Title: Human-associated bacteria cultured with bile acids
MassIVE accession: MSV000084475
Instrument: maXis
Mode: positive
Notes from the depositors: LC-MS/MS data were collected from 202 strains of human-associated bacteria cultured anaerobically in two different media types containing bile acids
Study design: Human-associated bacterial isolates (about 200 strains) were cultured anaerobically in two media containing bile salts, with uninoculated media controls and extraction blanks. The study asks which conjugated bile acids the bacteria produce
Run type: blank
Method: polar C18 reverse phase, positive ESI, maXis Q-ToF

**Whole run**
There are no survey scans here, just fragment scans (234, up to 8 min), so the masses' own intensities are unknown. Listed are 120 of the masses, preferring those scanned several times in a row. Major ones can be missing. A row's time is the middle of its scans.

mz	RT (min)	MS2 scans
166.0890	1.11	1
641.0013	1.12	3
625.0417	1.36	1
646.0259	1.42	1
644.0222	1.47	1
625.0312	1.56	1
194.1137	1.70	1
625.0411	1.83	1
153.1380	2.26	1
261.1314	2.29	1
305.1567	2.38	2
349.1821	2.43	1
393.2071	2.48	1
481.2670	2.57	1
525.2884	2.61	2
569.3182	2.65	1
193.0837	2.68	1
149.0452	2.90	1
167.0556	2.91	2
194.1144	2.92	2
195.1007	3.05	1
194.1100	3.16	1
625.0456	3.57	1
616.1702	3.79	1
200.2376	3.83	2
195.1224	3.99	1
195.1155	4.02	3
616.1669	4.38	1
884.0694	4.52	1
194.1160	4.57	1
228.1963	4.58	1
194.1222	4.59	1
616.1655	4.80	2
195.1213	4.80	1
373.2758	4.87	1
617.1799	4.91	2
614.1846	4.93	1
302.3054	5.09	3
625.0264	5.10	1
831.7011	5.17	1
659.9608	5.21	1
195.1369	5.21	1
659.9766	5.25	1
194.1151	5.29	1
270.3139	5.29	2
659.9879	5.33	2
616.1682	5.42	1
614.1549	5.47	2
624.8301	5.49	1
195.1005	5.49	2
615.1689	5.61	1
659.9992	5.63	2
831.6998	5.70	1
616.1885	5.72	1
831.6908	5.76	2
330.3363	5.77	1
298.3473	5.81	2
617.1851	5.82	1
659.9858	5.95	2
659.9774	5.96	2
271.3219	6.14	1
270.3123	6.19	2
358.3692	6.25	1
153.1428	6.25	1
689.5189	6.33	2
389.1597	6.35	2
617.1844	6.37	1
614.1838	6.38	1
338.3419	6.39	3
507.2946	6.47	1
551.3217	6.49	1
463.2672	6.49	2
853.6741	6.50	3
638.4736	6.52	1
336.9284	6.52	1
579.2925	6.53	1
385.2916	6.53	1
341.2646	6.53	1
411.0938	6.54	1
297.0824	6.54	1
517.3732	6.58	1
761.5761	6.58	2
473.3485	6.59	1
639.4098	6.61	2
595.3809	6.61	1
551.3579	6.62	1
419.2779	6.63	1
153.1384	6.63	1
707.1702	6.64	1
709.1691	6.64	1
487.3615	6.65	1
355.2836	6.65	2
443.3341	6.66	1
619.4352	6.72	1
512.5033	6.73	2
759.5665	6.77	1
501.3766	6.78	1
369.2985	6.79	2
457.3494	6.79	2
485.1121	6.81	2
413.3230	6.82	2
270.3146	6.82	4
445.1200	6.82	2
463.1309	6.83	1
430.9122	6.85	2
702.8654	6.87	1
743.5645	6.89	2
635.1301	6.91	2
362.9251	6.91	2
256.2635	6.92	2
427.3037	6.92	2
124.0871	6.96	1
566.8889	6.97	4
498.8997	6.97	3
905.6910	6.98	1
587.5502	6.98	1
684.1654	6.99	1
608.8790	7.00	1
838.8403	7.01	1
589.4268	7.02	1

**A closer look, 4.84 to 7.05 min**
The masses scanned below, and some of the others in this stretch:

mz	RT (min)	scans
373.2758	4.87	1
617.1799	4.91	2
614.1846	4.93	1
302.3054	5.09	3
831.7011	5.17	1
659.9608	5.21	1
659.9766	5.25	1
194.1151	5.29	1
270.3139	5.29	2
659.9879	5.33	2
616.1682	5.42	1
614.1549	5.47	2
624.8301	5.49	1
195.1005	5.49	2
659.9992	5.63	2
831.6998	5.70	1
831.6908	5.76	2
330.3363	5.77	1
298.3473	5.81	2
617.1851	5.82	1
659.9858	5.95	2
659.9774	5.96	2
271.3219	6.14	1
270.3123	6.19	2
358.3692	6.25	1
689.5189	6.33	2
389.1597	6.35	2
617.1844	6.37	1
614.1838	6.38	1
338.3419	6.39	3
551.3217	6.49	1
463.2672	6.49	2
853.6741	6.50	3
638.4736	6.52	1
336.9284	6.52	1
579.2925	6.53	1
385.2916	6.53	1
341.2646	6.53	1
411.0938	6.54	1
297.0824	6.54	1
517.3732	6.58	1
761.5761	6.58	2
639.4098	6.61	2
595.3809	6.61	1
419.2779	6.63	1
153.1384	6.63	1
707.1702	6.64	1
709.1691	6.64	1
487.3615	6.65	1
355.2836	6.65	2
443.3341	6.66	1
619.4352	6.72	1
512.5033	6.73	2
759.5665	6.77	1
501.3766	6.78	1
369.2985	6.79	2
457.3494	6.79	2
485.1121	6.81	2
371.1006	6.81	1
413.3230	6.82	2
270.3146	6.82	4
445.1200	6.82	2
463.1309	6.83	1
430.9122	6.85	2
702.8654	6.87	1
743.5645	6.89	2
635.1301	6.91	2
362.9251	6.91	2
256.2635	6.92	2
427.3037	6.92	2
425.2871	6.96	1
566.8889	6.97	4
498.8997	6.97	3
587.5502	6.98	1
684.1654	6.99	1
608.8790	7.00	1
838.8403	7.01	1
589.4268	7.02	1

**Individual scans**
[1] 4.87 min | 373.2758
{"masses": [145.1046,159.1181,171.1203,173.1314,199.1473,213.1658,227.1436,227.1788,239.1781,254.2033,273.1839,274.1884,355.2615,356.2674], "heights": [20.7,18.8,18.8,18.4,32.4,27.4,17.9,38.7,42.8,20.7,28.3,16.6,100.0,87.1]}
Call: Tentative composition C24H37O3+.

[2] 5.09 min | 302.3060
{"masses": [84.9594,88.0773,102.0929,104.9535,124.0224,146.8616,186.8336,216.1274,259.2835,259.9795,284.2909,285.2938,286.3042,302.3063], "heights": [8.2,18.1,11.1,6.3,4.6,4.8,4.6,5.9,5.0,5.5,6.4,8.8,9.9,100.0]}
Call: Tentative composition C18H40NO2+.

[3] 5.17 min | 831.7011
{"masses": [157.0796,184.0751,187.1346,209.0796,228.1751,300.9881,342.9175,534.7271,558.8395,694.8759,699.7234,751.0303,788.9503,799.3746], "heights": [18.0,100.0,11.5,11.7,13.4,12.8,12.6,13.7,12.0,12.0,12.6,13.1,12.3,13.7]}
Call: No confident formula. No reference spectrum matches.

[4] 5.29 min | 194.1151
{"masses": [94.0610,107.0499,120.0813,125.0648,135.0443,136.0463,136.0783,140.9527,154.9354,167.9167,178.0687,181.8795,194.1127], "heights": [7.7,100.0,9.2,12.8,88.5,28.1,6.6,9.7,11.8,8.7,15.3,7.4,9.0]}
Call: Fragments with one fitting formula: 120.0813 C8H10N+. No confident formula. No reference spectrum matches.

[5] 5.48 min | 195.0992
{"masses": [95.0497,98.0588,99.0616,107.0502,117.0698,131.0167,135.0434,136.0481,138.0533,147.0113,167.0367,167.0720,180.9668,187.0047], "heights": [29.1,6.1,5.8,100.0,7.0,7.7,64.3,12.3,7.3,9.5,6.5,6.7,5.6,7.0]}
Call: Tentative composition C9H16NaO3+. This scan alone may not settle the call.

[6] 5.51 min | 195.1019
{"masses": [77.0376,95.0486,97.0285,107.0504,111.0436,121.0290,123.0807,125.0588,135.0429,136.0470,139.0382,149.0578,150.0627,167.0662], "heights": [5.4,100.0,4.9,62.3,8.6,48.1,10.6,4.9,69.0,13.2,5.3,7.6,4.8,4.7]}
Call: Likely formula C11H14O3 ([M+H]+, ion C11H15O3+). This scan alone may not settle the call. (p = 0.79).
Annotated peaks:
139.0382 = C7H7O3+
125.0588 = C7H9O2+
123.0807 = C8H11O+
121.0290 = C7H5O2+
111.0436 = C6H7O2+
97.0285 = C5H5O2+
95.0486 = C6H7O+
77.0376 = C6H5+
Chance of each structure for C11H14O3 [M+H]+:
Butyl paraben, CCCCOC(=O)c1ccc(O)cc1, p=15%
Isobutyl 4-hydroxybenzoate, CC(C)COC(=O)c1ccc(O)cc1, p=5%
not listed, p=80%

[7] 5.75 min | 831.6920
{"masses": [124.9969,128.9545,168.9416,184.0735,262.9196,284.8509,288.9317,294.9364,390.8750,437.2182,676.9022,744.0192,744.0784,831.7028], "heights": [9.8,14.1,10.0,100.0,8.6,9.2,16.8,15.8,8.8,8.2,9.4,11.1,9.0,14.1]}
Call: Likely the lipid SM 42:1;O3 (C47H95N2O7P, [M+H]+). This scan alone may not settle the call. (p = 0.71).
Annotated peaks:
831.7028 = precursor
184.0735 = C5H15NO4P+

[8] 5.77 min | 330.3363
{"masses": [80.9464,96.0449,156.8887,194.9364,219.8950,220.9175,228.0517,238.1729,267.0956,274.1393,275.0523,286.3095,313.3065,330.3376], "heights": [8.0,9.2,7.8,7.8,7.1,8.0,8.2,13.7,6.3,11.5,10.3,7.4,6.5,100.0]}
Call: Tentative composition C20H44NO2+.

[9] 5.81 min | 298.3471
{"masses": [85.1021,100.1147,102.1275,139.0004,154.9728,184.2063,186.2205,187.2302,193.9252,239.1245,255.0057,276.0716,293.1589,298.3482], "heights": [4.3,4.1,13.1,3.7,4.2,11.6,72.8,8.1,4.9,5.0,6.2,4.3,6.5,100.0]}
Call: Ion formula C20H44N+; adduct and structure open. This scan alone may not settle the call. (p = 0.96).
Annotated peaks:
298.3482 = precursor
186.2205 = C12H28N+
184.2063 = C12H26N+
102.1275 = C6H16N+
85.1021 = C6H13+

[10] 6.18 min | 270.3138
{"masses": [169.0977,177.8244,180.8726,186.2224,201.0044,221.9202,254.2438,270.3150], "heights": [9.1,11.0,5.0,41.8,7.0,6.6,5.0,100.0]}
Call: Ion formula C18H40N+; adduct and structure open. This scan alone may not settle the call.

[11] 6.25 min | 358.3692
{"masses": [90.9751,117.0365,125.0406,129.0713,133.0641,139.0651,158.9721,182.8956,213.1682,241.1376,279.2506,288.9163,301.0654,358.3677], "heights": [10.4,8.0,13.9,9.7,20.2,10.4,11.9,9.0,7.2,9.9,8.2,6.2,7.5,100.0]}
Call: Tentative composition C22H48NO2+. This scan alone may not settle the call.

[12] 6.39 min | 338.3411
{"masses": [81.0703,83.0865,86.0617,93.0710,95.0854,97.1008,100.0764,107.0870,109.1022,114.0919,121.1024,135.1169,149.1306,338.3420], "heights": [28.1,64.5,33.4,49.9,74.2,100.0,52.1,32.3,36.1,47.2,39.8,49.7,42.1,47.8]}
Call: Likely formula C22H43NO ([M+H]+, ion C22H44NO+). (p = 0.95). Class: Fatty Acyls.
Annotated peaks:
338.3420 = precursor
135.1169 = C10H15+
114.0919 = C6H12NO+
100.0764 = C5H10NO+
97.1008 = C7H13+
95.0854 = C7H11+
83.0865 = C6H11+
81.0703 = C6H9+

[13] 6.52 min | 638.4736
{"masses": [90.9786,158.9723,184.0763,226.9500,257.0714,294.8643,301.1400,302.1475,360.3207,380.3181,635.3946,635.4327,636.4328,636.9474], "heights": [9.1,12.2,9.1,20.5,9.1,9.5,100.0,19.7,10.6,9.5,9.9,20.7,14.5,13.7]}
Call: Tentative composition C33H69NO8P+. This scan alone may not settle the call. (p = 0.77).
Annotated peaks:
301.1400 = C11H26O7P+
184.0763 = C12H10NO+
158.9723 = C4H2NO4P+•

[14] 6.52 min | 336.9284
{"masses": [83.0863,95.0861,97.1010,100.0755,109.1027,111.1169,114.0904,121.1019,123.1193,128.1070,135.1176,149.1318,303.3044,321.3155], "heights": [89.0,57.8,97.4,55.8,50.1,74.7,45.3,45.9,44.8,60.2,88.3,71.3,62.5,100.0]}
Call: Fragments with one fitting formula: 135.1176 C10H15+, 121.1019 C9H13+, 111.1169 C8H15+, 97.1010 C7H13+, 95.0861 C7H11+, 83.0863 C6H11+. No confident formula. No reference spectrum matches.

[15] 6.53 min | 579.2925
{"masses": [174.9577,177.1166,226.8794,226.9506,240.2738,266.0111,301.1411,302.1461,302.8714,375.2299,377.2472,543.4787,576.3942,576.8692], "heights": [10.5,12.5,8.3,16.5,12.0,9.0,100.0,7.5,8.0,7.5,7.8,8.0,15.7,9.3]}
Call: Tentative composition C32H44NaO8+. (p = 0.81).
Annotated peaks:
301.1411 = C16H22NaO4+

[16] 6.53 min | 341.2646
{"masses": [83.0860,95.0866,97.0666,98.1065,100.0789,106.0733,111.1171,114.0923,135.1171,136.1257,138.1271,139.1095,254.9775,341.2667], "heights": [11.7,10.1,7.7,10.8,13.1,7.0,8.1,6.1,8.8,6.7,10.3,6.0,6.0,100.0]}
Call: Fragments with one fitting formula: 138.1271 C9H16N+, 135.1171 C10H15+, 111.1171 C8H15+, 83.0860 C6H11+. No confident formula. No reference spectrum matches.

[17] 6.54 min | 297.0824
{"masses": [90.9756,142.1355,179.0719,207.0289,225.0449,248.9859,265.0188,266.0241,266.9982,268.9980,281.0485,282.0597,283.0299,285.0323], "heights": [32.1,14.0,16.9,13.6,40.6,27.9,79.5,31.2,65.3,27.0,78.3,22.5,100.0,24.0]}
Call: Likely siloxane background ion. (p = 0.95)

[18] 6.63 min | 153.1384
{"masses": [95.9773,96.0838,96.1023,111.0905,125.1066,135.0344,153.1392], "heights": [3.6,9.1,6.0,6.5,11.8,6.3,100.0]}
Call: Ion formula C9H17N2+; adduct and structure open. This scan alone may not settle the call.

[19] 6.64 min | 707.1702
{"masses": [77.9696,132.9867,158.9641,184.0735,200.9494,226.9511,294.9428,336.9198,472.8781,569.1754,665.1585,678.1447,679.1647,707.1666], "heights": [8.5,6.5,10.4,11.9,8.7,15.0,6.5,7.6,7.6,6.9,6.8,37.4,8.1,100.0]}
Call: Neutral losses: C2H2O to 665.1585. No confident formula. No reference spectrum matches.

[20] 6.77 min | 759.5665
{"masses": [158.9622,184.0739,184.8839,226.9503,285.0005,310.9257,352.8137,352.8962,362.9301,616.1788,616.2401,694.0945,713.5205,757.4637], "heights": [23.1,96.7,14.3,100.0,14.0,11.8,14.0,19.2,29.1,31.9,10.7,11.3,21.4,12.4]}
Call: Tentative composition C41H80N2O8P+.

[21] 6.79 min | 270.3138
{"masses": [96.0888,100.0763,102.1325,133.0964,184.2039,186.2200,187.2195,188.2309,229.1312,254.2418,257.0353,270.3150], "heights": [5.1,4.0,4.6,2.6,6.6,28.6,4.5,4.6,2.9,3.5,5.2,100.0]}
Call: Tentative composition C18H40N+. This scan alone may not settle the call.

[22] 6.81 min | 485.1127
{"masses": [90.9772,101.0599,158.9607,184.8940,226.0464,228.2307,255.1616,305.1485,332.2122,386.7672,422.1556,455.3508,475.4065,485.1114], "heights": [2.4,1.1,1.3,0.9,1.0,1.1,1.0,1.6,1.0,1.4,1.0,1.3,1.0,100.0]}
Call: Ion formula C23H21F3N2NaO3S+; adduct and structure open. Another ion of the same compound would help confirm this.

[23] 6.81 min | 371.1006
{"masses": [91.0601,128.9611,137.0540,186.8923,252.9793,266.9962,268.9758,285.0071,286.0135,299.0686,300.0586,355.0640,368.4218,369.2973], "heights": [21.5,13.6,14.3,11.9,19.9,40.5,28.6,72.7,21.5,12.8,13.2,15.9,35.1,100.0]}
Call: Likely siloxane background ion. This scan alone may not settle the call. (p = 0.93)

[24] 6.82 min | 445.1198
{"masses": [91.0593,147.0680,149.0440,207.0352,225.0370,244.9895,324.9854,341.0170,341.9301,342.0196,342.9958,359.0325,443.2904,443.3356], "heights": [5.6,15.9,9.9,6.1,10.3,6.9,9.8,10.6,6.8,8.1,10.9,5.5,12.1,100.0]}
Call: Likely siloxane background ion. (p = 0.68)

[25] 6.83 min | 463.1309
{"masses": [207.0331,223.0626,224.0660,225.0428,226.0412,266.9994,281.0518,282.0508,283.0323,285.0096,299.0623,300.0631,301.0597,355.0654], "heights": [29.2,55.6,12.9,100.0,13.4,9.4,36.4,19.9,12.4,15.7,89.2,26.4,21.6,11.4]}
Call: No confident formula. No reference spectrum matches.

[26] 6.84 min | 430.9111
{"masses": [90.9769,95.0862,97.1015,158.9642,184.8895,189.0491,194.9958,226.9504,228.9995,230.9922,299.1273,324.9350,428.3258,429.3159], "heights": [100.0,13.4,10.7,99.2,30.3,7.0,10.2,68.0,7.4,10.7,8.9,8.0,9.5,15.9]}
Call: Likely salt cluster ion. This scan alone may not settle the call. (p = 0.73)

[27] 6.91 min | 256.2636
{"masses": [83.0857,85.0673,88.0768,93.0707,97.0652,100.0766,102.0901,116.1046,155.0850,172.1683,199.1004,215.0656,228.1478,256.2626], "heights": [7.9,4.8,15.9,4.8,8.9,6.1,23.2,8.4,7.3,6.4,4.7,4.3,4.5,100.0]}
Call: Likely formula C16H33NO ([M+H]+, ion C16H34NO+).

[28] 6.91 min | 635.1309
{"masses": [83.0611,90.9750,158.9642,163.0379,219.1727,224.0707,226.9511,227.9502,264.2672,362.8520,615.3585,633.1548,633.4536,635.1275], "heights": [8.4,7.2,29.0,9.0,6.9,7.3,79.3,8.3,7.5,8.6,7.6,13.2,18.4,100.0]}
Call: Likely inorganic or metal-containing ion. This scan alone may not settle the call. (p = 0.77)

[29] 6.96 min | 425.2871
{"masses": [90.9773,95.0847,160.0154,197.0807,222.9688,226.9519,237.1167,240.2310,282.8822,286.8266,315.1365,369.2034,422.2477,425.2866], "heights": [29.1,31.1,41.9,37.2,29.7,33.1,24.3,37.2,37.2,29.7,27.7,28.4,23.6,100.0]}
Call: Tentative composition C22H42NaO6+. This scan alone may not settle the call. Some main peaks are unassigned, so the spectrum may be mixed.

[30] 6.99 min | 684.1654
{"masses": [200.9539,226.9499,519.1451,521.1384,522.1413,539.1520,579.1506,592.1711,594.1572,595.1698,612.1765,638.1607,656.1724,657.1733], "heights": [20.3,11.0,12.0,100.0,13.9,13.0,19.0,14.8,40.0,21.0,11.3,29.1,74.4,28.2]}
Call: Neutral losses: CO to 656.1724, CH2O2 to 638.1607. No confident formula. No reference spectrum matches.

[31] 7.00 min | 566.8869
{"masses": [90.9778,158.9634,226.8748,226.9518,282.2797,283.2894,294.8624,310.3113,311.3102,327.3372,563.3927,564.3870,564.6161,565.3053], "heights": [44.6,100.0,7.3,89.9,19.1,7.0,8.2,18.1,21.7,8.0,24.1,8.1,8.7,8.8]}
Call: Likely salt cluster ion. This scan alone may not settle the call. (p = 0.80)

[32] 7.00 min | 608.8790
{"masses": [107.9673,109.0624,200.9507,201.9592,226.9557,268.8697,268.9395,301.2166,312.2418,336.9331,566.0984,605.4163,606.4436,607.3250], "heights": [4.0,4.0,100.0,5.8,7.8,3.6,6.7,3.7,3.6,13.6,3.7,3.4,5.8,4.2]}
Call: Likely inorganic or metal-containing ion. This scan alone may not settle the call. (p = 0.78)

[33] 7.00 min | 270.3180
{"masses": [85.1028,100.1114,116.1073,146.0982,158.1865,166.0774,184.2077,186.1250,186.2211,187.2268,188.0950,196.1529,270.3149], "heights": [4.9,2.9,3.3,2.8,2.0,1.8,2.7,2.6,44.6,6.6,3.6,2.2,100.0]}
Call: No confident formula. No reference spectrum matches.

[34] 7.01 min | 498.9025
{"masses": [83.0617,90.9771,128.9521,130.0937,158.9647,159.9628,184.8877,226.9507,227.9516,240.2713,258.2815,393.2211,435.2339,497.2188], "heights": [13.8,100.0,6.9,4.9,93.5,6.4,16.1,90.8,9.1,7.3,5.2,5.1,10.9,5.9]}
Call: Likely salt cluster ion. (p = 0.80)

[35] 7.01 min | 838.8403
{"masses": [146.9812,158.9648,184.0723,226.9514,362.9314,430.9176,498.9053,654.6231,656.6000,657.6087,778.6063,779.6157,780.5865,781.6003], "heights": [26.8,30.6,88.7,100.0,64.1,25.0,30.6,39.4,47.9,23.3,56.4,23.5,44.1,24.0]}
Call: Likely salt cluster ion. (p = 0.58)

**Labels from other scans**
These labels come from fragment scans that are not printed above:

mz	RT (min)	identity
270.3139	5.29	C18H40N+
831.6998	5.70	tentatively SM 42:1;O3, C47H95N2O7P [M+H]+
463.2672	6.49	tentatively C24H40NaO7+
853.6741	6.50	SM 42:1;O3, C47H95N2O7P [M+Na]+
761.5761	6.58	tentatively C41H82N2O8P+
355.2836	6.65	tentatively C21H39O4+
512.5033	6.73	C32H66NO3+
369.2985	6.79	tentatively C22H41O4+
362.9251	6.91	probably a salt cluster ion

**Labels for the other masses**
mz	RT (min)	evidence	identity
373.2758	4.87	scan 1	tentatively C24H37O3+
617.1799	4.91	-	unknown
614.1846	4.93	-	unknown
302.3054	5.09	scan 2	tentatively C18H40NO2+
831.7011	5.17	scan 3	unknown
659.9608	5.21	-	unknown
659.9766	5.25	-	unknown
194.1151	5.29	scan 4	unknown
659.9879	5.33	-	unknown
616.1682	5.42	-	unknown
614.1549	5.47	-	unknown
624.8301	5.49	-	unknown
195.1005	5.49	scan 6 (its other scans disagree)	probably C11H14O3 [M+H]+
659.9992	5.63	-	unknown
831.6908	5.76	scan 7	likely SM 42:1;O3, C47H95N2O7P [M+H]+
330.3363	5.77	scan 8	tentatively C20H44NO2+
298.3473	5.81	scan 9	probably C20H44N+
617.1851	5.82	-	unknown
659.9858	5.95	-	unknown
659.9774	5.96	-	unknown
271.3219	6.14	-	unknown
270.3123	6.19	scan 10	probably C18H40N+
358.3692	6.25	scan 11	tentatively C22H48NO2+
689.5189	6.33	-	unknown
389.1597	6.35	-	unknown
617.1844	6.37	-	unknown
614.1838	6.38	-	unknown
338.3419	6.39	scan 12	probably C22H43NO [M+H]+
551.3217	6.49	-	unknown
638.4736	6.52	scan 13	tentatively C33H69NO8P+
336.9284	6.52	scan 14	unknown
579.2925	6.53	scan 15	tentatively C32H44NaO8+
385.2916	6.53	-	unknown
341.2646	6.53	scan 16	unknown
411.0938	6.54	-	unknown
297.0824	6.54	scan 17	probably a siloxane background ion
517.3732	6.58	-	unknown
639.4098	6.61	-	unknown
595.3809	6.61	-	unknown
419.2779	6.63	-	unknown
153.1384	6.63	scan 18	probably C9H17N2+
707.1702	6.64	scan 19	unknown
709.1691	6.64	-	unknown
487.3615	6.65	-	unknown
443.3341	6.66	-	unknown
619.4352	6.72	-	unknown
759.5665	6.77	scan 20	tentatively C41H80N2O8P+
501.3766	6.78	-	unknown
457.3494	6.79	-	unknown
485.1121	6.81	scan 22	probably C23H21F3N2NaO3S+
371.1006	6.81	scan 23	probably a siloxane background ion
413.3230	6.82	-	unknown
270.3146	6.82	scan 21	tentatively C18H40N+
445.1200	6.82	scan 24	probably a siloxane background ion
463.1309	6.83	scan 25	unknown
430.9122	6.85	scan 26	probably a salt cluster ion
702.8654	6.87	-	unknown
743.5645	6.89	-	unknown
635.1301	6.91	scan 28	probably an inorganic or metal-containing ion
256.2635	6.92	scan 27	probably C16H33NO [M+H]+
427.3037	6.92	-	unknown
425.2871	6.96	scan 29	tentatively C22H42NaO6+ (the spectrum may be mixed)
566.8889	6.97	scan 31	probably a salt cluster ion
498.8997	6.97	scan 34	probably a salt cluster ion
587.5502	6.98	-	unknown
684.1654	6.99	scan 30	unknown
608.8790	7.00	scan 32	probably an inorganic or metal-containing ion
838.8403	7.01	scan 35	probably a salt cluster ion
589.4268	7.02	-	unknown